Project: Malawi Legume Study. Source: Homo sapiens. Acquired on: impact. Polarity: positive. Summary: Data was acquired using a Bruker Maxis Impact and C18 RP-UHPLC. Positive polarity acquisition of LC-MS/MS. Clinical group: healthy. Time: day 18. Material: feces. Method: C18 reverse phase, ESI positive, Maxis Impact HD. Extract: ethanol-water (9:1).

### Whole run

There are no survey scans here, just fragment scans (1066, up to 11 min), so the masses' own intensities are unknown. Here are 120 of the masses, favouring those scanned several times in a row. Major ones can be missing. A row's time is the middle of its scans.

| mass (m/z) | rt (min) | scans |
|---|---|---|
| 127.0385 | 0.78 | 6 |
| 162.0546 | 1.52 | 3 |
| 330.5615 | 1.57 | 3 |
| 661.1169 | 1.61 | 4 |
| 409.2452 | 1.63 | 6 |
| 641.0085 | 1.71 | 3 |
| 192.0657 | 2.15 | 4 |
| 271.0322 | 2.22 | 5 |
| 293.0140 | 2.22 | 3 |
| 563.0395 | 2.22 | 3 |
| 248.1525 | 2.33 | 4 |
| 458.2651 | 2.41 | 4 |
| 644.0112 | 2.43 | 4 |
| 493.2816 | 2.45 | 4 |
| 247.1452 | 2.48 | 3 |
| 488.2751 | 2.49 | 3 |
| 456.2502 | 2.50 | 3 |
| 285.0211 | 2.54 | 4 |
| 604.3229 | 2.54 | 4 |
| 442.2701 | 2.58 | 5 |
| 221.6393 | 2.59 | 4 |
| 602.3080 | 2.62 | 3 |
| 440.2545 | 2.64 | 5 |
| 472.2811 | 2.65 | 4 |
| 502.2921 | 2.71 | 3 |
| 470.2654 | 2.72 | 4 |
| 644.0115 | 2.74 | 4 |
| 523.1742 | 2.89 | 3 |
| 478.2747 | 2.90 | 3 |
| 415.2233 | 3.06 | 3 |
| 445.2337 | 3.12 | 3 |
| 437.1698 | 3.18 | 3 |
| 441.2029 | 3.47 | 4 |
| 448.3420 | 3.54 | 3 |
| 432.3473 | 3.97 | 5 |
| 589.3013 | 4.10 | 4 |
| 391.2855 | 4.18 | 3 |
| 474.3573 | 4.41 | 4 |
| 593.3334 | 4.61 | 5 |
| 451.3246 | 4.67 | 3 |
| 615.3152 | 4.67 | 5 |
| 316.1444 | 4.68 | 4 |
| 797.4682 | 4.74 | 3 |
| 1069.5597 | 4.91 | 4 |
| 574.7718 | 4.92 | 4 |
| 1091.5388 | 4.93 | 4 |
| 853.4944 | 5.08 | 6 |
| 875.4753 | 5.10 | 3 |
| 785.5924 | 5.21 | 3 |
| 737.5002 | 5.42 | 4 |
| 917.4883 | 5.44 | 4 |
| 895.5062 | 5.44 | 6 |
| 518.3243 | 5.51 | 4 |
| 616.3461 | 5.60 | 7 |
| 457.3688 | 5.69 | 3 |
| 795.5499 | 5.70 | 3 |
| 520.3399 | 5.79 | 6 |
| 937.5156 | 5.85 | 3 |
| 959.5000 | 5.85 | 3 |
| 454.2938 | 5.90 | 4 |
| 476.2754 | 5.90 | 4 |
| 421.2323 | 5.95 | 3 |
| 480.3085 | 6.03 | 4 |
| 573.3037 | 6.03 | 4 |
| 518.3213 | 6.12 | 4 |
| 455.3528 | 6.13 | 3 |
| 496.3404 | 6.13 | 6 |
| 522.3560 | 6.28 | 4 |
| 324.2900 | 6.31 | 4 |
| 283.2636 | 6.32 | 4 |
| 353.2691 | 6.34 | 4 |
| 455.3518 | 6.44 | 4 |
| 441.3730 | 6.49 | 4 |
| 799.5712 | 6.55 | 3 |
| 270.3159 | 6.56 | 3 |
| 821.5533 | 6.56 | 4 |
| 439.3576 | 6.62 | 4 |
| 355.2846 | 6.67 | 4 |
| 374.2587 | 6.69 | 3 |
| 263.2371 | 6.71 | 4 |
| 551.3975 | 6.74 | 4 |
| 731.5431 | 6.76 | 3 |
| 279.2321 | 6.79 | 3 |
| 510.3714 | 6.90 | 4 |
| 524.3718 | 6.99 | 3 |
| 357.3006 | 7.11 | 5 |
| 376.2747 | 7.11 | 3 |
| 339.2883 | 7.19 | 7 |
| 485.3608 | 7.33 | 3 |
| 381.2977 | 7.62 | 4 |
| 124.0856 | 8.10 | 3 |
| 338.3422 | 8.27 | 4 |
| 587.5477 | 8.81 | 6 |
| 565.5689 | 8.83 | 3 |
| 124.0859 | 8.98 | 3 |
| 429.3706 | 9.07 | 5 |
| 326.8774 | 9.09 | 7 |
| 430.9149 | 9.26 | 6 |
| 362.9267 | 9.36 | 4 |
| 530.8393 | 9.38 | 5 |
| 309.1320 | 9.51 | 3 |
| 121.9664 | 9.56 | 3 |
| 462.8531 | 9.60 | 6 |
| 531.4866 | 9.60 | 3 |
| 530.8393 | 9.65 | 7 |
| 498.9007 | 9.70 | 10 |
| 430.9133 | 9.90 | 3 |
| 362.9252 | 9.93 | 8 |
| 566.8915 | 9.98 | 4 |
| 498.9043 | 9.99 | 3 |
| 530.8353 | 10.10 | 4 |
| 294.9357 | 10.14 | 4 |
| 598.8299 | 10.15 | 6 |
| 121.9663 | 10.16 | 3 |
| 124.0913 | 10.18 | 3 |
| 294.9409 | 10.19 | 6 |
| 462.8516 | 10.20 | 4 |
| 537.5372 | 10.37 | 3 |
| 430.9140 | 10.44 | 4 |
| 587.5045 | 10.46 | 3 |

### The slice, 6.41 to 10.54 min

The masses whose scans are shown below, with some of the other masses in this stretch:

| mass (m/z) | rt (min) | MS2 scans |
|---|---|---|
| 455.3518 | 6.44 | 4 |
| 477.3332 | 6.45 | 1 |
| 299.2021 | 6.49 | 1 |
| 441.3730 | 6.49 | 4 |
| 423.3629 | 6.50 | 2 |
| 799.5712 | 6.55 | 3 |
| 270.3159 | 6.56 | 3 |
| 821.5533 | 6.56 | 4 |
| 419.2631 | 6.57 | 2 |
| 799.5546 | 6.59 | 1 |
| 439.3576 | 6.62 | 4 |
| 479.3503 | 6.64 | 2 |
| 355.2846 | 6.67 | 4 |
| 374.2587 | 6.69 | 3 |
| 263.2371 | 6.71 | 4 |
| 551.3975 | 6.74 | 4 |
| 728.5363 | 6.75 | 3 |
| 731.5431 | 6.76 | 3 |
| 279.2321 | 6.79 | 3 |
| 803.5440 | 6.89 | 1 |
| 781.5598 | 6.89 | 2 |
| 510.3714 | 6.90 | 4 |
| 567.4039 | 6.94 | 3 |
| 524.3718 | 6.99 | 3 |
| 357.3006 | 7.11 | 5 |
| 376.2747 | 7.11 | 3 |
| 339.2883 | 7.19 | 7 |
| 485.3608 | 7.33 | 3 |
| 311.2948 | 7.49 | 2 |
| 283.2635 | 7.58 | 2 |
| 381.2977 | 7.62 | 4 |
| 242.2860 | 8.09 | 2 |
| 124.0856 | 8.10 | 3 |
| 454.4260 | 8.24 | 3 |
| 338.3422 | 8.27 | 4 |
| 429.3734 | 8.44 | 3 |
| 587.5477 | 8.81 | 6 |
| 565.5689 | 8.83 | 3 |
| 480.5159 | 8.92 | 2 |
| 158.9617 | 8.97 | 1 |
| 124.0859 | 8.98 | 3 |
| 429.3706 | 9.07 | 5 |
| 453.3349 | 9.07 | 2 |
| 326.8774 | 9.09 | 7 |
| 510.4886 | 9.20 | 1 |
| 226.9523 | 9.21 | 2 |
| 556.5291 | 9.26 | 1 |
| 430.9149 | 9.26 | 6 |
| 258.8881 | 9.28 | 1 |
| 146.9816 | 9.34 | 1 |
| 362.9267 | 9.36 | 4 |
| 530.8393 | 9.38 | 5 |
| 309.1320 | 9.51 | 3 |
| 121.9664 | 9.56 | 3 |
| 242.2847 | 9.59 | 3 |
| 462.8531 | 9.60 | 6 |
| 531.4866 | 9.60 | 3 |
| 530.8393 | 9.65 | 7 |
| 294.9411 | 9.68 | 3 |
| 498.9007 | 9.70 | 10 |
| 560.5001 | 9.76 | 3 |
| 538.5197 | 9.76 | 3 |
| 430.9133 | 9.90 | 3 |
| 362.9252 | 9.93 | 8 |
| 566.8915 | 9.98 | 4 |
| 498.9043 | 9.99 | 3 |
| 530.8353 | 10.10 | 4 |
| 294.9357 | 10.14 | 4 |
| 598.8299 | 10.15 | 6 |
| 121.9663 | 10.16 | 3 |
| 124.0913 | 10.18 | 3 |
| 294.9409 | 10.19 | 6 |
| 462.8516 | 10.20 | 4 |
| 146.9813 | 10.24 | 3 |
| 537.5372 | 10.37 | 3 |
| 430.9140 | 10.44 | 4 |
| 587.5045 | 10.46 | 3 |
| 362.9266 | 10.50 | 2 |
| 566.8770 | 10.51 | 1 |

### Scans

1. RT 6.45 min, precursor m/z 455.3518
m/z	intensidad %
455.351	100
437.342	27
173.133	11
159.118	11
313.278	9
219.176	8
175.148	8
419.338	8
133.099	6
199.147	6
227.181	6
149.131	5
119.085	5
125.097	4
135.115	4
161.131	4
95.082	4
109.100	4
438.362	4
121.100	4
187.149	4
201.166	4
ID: Composition C30H47O3+; not identified further. Estimated probability 0.98.
Peaks:
- 109.100 = C8H13+
- 119.085 = C9H11+
- 121.100 = C9H13+
- 125.097 = C8H13O+
- 149.131 = C11H17+
- 173.133 = C13H17+
- 175.148 = C13H19+
- 199.147 = C15H19+
- 219.176 = C15H23O+
- 437.342 = C30H45O2+
- 455.351 = C30H47O3+ precursor

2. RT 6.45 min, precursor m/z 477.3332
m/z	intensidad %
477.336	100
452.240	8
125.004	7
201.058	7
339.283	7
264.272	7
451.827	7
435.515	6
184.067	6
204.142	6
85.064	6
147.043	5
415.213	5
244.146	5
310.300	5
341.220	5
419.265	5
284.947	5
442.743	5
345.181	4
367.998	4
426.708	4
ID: Tentative composition C30H46NaO3+. Another ion of the same compound would help confirm this.

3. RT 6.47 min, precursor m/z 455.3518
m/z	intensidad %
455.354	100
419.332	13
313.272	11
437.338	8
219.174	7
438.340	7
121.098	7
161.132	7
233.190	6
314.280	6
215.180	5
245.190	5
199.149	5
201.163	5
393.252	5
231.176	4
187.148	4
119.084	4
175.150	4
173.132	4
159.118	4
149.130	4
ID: Composition C30H47O3+; not identified further. Estimated probability 0.96.
Peaks:
- 161.132 = C12H17+
- 173.132 = C13H17+
- 187.148 = C14H19+
- 199.149 = C15H19+
- 201.163 = C15H21+
- 215.180 = C16H23+
- 219.174 = C15H23O+
- 233.190 = C16H25O+
- 245.190 = C17H25O+
- 313.272 = C19H37O3+
- 419.332 = C30H43O+
- 437.338 = C30H45O2+
- 455.354 = C30H47O3+ precursor

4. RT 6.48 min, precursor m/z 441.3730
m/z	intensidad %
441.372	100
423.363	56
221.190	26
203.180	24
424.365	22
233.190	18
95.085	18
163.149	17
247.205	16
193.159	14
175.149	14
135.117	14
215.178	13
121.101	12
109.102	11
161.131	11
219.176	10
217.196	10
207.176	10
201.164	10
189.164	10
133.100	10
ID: [M+H]+ of C30H48O2. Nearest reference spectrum Soyaspongenol C, CC1(C)C=CC2(C)CCC3(C)C(=CCC4C5(C)CCC(O)C(C)(CO)C5CCC43C)C2C1; the fit is partial, so an isomer is as likely. (Prenol lipids).
Peaks:
- 95.085 = C7H11+
- 109.102 = C8H13+
- 121.101 = C9H13+
- 133.100 = C10H13+
- 135.117 = C10H15+
- 161.131 = C12H17+
- 163.149 = C12H19+
- 175.149 = C13H19+
- 189.164 = C14H21+
- 201.164 = C15H21+
- 203.180 = C15H23+
- 215.178 = C16H23+
- 217.196 = C16H25+
- 221.190 = C15H25O+
- 233.190 = C16H25O+
- 247.205 = C17H27O+
- 423.363 = C30H47O+
- 441.372 = C30H49O2+ precursor

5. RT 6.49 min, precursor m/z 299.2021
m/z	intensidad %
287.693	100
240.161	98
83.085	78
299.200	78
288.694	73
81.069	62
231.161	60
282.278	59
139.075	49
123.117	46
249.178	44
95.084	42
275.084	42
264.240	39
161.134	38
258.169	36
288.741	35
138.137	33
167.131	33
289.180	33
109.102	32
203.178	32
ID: Tentative composition C20H27O2+. A better scan would help confirm this.

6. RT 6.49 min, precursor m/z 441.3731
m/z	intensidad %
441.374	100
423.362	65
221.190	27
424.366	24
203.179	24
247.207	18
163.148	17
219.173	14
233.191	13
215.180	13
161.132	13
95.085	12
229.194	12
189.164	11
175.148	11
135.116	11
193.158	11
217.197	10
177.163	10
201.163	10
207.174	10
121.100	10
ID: Level 3: C30H48O2 | [M+H]+ | Soyaspongenol C or isomer | CC1(C)C=CC2(C)CCC3(C)C(=CCC4C5(C)CCC(O)C(C)(CO)C5CCC43C)C2C1. Belongs to Lipids and lipid-like molecules / Prenol lipids.
Peaks:
- 95.085 = C7H11+
- 121.100 = C9H13+
- 135.116 = C10H15+
- 161.132 = C12H17+
- 163.148 = C12H19+
- 175.148 = C13H19+
- 177.163 = C13H21+
- 189.164 = C14H21+
- 201.163 = C15H21+
- 203.179 = C15H23+
- 215.180 = C16H23+
- 219.173 = C15H23O+
- 221.190 = C15H25O+
- 229.194 = C17H25+
- 233.191 = C16H25O+
- 247.207 = C17H27O+
- 423.362 = C30H47O+
- 441.374 = C30H49O2+ precursor

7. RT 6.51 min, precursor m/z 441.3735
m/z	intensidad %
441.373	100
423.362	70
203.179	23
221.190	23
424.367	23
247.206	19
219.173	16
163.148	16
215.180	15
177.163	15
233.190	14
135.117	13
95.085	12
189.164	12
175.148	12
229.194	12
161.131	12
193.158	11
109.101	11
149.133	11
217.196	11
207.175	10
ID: Formula C30H48O2, ion [M+H]+. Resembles Soyaspongenol C (CC1(C)C=CC2(C)CCC3(C)C(=CCC4C5(C)CCC(O)C(C)(CO)C5CCC43C)C2C1) but not peak for peak; possibly an isomer. Compound class: Lipids and lipid-like molecules / Prenol lipids.
Peaks:
- 95.085 = C7H11+
- 109.101 = C8H13+
- 135.117 = C10H15+
- 149.133 = C11H17+
- 161.131 = C12H17+
- 163.148 = C12H19+
- 175.148 = C13H19+
- 177.163 = C13H21+
- 189.164 = C14H21+
- 203.179 = C15H23+
- 215.180 = C16H23+
- 217.196 = C16H25+
- 219.173 = C15H23O+
- 221.190 = C15H25O+
- 229.194 = C17H25+
- 233.190 = C16H25O+
- 247.206 = C17H27O+
- 423.362 = C30H47O+
- 441.373 = C30H49O2+ precursor

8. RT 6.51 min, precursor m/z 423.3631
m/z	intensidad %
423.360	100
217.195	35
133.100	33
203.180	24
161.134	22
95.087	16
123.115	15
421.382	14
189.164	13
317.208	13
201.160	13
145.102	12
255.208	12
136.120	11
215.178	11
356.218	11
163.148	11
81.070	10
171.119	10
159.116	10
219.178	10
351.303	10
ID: Appears at about the same time as scan 4, and together they fit one molecule, C30H48O2, as [M+H]+ there and [M+H-H2O]+ here. The ion is then C30H47O+.
Peaks:
- 81.070 = C6H9+
- 123.115 = C9H15+
- 133.100 = C10H13+
- 145.102 = C11H13+
- 159.116 = C12H15+
- 163.148 = C12H19+
- 189.164 = C14H21+
- 203.180 = C15H23+
- 215.178 = C16H23+
- 217.195 = C16H25+
- 351.303 = C26H39+
- 423.360 = C30H47O+ precursor

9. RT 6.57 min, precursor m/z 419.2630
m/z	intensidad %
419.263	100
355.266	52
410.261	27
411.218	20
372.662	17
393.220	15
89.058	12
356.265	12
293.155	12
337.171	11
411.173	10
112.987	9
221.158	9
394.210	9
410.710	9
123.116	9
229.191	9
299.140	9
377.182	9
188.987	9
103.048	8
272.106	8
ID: Low-mass fragments fit 123.116 C9H15+, 89.058 C4H9O2+.

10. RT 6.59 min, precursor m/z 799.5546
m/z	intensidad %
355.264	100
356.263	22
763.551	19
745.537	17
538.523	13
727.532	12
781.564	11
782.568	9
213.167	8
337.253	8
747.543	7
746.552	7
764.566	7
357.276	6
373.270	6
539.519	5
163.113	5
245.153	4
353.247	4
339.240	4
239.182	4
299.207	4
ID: Tentative composition C40H81NO12P+. What was isolated is the M+1 isotope of that ion. Estimated probability 0.52.

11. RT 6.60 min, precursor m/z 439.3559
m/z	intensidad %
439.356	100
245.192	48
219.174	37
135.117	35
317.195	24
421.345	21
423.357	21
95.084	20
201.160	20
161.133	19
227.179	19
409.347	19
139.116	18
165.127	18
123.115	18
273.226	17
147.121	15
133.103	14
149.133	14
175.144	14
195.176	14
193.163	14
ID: Composition C30H47O2+; not identified further. A better scan would help confirm this.

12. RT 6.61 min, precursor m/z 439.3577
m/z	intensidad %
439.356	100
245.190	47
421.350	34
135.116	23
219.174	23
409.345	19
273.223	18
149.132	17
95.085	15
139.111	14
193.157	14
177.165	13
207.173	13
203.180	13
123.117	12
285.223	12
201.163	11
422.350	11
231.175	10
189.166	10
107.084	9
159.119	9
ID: Composition C30H47O2+; not identified further. Estimated probability 1.00.
Peaks:
- 95.085 = C7H11+
- 123.117 = C9H15+
- 135.116 = C10H15+
- 139.111 = C9H15O+
- 149.132 = C11H17+
- 177.165 = C13H21+
- 193.157 = C13H21O+
- 201.163 = C15H21+
- 203.180 = C15H23+
- 207.173 = C14H23O+
- 219.174 = C15H23O+
- 231.175 = C16H23O+
- 245.190 = C17H25O+
- 273.223 = C19H29O+
- 285.223 = C20H29O+
- 409.345 = C29H45O+
- 439.356 = C30H47O2+ precursor

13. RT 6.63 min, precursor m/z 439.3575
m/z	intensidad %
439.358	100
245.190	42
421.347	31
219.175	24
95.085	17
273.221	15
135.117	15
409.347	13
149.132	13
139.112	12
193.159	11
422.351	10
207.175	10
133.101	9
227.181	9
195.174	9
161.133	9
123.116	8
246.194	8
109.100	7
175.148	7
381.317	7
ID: Composition C30H47O2+; not identified further. Estimated probability 1.00.
Peaks:
- 95.085 = C7H11+
- 109.100 = C8H13+
- 123.116 = C9H15+
- 133.101 = C10H13+
- 135.117 = C10H15+
- 139.112 = C9H15O+
- 149.132 = C11H17+
- 161.133 = C12H17+
- 175.148 = C13H19+
- 193.159 = C13H21O+
- 195.174 = C13H23O+
- 207.175 = C14H23O+
- 219.175 = C15H23O+
- 245.190 = C17H25O+
- 273.221 = C19H29O+
- 381.317 = C27H41O+
- 409.347 = C29H45O+
- 421.347 = C30H45O+
- 439.358 = C30H47O2+ precursor

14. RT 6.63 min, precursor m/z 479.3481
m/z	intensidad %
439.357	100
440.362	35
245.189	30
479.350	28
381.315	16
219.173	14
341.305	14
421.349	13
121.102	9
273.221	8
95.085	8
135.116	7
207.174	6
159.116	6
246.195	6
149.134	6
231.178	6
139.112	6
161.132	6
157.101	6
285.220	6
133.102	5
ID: Likely formula C30H48O3 ([M+Na]+, ion C30H48NaO3+). Estimated probability 0.81.
Peaks:
- 95.085 = C7H11+
- 121.102 = C9H13+
- 135.116 = C10H15+
- 139.112 = C9H15O+
- 157.101 = C12H13+
- 159.116 = C12H15+
- 161.132 = C12H17+
- 207.174 = C14H23O+
- 273.221 = C19H29O+
- 341.305 = C21H41O3+
- 421.349 = C30H45O+
- 479.350 = C30H48NaO3+ precursor
Candidates for C30H48O3 [M+Na]+, with the chance of each:
- Trametenolic acid, CC(C)=CCCC(C(=O)O)C1CCC2(C)C3=C(CCC12C)C1(C)CCC(O)C(C)(C)C1CC3, p=4%
- Oleanolic acid, CC1(C)CCC2(C(=O)O)CCC3(C)C(=CCC4C5(C)CCC(O)C(C)(C)C5CCC43C)C2C1, p=4%
- Ganoderique acid Z, CC(=CCCC(C)C1CCC2(C)C3=C(CCC12C)C1(C)CCC(O)C(C)(C)C1CC3)C(=O)O, p=4%
- Bryonolic acid, CC1(C(=O)O)CCC2(C)CCC3(C)C4=C(CCC3(C)C2C1)C1(C)CCC(O)C(C)(C)C1CC4, p=4%
- Katonic acid, CC1(C(=O)O)CCC2(C)CCC3(C)C(=CCC4C5(C)CCC(O)C(C)(C)C5CCC43C)C2C1, p=3%
- none of these, p=81%

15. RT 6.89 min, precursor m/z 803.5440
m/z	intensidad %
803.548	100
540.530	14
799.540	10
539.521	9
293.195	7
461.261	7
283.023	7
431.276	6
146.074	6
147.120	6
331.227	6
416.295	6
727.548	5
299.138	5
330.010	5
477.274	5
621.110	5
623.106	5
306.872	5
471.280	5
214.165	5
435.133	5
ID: Tentative composition C48H76NaO8+. Another ion of the same compound would help confirm this.

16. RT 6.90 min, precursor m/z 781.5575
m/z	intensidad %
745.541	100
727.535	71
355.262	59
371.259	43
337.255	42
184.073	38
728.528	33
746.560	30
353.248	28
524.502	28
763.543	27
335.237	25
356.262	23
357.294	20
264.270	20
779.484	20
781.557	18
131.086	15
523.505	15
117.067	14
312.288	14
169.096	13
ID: Neutral losses: H2O to 763.543. Low-mass fragments fit 131.086 C10H11+.

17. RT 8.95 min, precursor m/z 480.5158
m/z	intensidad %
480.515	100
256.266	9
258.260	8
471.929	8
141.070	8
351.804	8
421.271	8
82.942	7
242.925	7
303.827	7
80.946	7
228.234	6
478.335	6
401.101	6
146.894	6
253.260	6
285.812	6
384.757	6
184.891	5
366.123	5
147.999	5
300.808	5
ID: Tentative composition C32H66NO+. A better scan would help confirm this.

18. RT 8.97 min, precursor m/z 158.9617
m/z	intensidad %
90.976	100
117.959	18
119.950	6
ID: Likely salt cluster ion. Estimated probability 0.80.

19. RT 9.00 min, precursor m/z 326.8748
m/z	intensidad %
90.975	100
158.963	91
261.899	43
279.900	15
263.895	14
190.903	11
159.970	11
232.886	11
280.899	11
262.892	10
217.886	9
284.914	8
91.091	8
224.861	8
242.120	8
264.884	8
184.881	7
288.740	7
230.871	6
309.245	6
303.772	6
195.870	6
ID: Likely inorganic or metal-containing ion. Estimated probability 0.80.

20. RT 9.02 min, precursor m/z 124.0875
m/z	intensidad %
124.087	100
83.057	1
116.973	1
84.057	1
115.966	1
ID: Tentative composition C6H10N3+.

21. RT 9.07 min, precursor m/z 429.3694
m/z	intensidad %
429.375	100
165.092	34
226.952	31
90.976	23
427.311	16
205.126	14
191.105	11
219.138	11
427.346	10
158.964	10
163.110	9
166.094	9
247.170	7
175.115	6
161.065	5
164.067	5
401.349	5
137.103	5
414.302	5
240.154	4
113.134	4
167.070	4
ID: Composition C29H49O2+; not identified further. A better scan would help confirm this.

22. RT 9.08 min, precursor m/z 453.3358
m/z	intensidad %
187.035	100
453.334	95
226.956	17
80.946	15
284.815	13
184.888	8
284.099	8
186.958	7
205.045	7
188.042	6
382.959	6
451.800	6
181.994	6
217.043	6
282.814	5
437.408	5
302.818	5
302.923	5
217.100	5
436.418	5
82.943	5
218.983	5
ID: Tentative composition C30H45O3+. A better scan would help confirm this. Much of the strong signal is not assigned to this ion.

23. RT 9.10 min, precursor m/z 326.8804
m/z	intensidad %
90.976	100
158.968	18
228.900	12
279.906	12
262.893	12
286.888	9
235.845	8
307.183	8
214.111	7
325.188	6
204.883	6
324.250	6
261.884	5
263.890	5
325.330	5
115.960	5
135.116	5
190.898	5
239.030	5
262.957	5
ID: Likely inorganic or metal-containing ion. A better scan would help confirm this. Estimated probability 0.58.

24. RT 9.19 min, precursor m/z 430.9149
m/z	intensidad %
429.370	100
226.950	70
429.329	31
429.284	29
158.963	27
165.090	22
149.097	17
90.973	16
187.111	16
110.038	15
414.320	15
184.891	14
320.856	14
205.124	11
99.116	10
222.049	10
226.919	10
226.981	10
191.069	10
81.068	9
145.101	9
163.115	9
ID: Likely salt cluster ion. A better scan would help confirm this. Estimated probability 0.54.

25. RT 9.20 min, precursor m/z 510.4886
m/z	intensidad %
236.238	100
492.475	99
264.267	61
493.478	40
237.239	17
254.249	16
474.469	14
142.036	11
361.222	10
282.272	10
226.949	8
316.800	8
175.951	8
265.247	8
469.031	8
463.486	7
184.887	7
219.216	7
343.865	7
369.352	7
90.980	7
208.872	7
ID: Likely formula C32H63NO3 ([M+H]+, ion C32H64NO3+). Estimated probability 0.99. Likely class: Sphingolipids.
Peaks:
- 236.238 = C16H30N+
- 254.249 = C16H32NO+
- 264.267 = C18H34N+
- 474.469 = C32H60NO+
- 492.475 = C32H62NO2+

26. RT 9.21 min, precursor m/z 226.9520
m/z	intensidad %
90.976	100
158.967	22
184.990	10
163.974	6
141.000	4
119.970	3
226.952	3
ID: Likely salt cluster ion. Estimated probability 0.80.

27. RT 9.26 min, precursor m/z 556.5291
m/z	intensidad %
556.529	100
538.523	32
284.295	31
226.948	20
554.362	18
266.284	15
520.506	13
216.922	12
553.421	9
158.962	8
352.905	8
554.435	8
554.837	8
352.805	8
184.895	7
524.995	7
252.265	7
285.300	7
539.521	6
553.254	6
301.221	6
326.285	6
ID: Composition C34H70NO4+; not identified further.

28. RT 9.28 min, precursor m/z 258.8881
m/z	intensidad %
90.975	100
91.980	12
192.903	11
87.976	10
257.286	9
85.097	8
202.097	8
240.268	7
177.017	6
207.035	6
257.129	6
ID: Probably not a sample metabolite as such: salt cluster ion, CH5O4Cl2Na3K+. A better scan would help confirm this. Estimated probability 0.93.

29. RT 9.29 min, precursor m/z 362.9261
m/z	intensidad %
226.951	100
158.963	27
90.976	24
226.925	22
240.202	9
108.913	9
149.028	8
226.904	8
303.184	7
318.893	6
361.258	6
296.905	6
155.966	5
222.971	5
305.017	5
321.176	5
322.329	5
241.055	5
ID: Likely salt cluster ion. Estimated probability 0.80.

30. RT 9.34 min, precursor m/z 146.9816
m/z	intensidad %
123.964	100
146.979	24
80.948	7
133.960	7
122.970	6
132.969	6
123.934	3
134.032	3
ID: Likely inorganic or metal-containing ion. Estimated probability 0.80.

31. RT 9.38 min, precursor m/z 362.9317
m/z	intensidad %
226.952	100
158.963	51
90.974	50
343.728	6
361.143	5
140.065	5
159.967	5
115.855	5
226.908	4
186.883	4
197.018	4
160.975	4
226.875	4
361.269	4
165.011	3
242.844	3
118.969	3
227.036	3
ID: Probably not a sample metabolite as such: salt cluster ion, C2H9O10SNa6+. Estimated probability 0.97.

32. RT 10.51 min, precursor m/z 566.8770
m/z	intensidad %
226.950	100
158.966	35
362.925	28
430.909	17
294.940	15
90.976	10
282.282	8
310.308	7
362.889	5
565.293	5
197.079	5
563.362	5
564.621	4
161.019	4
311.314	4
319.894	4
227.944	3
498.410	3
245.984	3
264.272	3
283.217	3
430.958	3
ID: Likely inorganic or metal-containing ion. Estimated probability 0.80.

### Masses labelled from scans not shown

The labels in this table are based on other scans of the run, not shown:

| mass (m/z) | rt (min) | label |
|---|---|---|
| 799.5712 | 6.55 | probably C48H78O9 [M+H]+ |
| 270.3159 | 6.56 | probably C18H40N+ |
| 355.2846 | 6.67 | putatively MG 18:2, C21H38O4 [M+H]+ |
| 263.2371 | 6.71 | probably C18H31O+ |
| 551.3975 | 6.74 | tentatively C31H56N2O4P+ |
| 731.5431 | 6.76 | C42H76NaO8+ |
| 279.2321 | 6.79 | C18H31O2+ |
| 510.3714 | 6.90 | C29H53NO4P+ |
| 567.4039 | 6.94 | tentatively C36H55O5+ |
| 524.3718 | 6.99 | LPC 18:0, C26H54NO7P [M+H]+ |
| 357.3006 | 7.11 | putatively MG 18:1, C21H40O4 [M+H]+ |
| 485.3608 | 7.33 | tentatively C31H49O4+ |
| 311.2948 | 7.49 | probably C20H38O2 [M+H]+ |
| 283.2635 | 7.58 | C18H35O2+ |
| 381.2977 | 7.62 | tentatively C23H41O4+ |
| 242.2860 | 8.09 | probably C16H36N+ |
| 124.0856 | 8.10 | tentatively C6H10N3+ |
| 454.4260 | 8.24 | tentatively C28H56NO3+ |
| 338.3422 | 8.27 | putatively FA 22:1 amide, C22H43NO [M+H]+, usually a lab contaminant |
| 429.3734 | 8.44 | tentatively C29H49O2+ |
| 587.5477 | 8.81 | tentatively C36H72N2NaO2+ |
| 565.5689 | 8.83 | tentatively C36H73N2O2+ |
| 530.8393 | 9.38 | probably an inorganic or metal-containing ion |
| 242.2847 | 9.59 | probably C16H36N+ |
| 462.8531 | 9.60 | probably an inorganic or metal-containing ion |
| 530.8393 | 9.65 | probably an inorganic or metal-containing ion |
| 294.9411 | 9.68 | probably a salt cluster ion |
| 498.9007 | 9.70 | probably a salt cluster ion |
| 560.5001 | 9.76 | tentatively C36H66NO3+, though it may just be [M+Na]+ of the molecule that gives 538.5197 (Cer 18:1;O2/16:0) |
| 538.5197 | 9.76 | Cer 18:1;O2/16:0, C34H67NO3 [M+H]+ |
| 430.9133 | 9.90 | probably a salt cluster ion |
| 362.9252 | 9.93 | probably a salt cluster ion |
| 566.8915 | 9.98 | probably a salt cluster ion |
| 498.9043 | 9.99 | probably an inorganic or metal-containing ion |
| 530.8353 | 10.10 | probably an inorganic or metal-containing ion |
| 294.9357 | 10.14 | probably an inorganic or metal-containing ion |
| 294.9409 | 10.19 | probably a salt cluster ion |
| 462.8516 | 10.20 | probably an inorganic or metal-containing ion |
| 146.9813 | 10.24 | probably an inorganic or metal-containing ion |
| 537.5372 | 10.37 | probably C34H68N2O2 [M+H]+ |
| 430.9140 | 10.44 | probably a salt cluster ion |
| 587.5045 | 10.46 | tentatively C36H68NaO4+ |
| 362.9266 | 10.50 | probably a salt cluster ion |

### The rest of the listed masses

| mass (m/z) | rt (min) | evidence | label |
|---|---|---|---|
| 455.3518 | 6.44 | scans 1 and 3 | C30H47O3+ |
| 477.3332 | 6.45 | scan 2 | tentatively C30H46NaO3+ |
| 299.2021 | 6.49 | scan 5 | tentatively C20H27O2+ |
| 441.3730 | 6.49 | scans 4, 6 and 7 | tentatively Soyaspongenol C or an isomer, C30H48O2 [M+H]+ |
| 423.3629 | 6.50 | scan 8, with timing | probably [M+H-H2O]+ of the molecule that gives 441.3730 (tentatively Soyaspongenol C or an isomer) |
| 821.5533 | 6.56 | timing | probably [M+Na]+ of the molecule that gives 799.5712 (C48H78O9) |
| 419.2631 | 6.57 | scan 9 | unassigned |
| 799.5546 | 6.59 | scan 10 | perhaps an isotope peak of C40H81NO12P+ |
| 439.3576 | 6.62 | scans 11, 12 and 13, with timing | probably [M+H-H2O]+ of the molecule that gives 479.3503 (C30H48O3) |
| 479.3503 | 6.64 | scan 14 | probably C30H48O3 [M+Na]+ |
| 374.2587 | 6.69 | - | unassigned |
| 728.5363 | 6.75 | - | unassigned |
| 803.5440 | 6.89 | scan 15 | tentatively C48H76NaO8+ |
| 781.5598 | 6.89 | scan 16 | unassigned |
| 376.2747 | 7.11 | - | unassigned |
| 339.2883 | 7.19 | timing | probably [M+H-H2O]+ of the molecule that gives 357.3006 (putatively MG 18:1) |
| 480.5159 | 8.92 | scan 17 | tentatively C32H66NO+ |
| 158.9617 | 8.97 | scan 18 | probably a salt cluster ion |
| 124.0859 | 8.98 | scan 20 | tentatively C6H10N3+ |
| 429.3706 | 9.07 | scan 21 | probably C29H49O2+ |
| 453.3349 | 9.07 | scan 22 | tentatively C30H45O3+ (the spectrum may be mixed) |
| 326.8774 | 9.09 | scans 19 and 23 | probably an inorganic or metal-containing ion |
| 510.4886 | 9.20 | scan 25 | probably C32H63NO3 [M+H]+ |
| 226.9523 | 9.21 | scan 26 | probably a salt cluster ion |
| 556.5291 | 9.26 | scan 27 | probably C34H70NO4+ |
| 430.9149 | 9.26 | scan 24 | probably a salt cluster ion |
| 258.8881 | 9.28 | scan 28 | probably a salt cluster ion |
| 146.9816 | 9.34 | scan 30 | probably an inorganic or metal-containing ion |
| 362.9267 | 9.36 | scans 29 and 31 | probably a salt cluster ion |
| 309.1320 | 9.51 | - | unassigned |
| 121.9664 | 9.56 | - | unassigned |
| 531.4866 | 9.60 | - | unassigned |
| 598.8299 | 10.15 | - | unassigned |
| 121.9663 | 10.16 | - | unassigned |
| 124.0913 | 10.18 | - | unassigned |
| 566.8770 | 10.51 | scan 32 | probably an inorganic or metal-containing ion |

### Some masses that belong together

- At 6.49 min, 2 masses probably come from one molecule, tentatively Soyaspongenol C or an isomer (C30H48O2): 441.3730 [M+H]+ and 423.3629 [M+H-H2O]+.
- At 6.55 min, 2 masses probably come from one molecule, C48H78O9: 799.5712 [M+H]+ and 821.5533 [M+Na]+.
- At 6.64 min, 2 masses probably come from one molecule, C30H48O3: 479.3503 [M+Na]+ and 439.3576 [M+H-H2O]+.
- At 7.11 min, 2 masses probably come from one molecule, putatively MG 18:1 (C21H40O4): 357.3006 [M+H]+ and 339.2883 [M+H-H2O]+.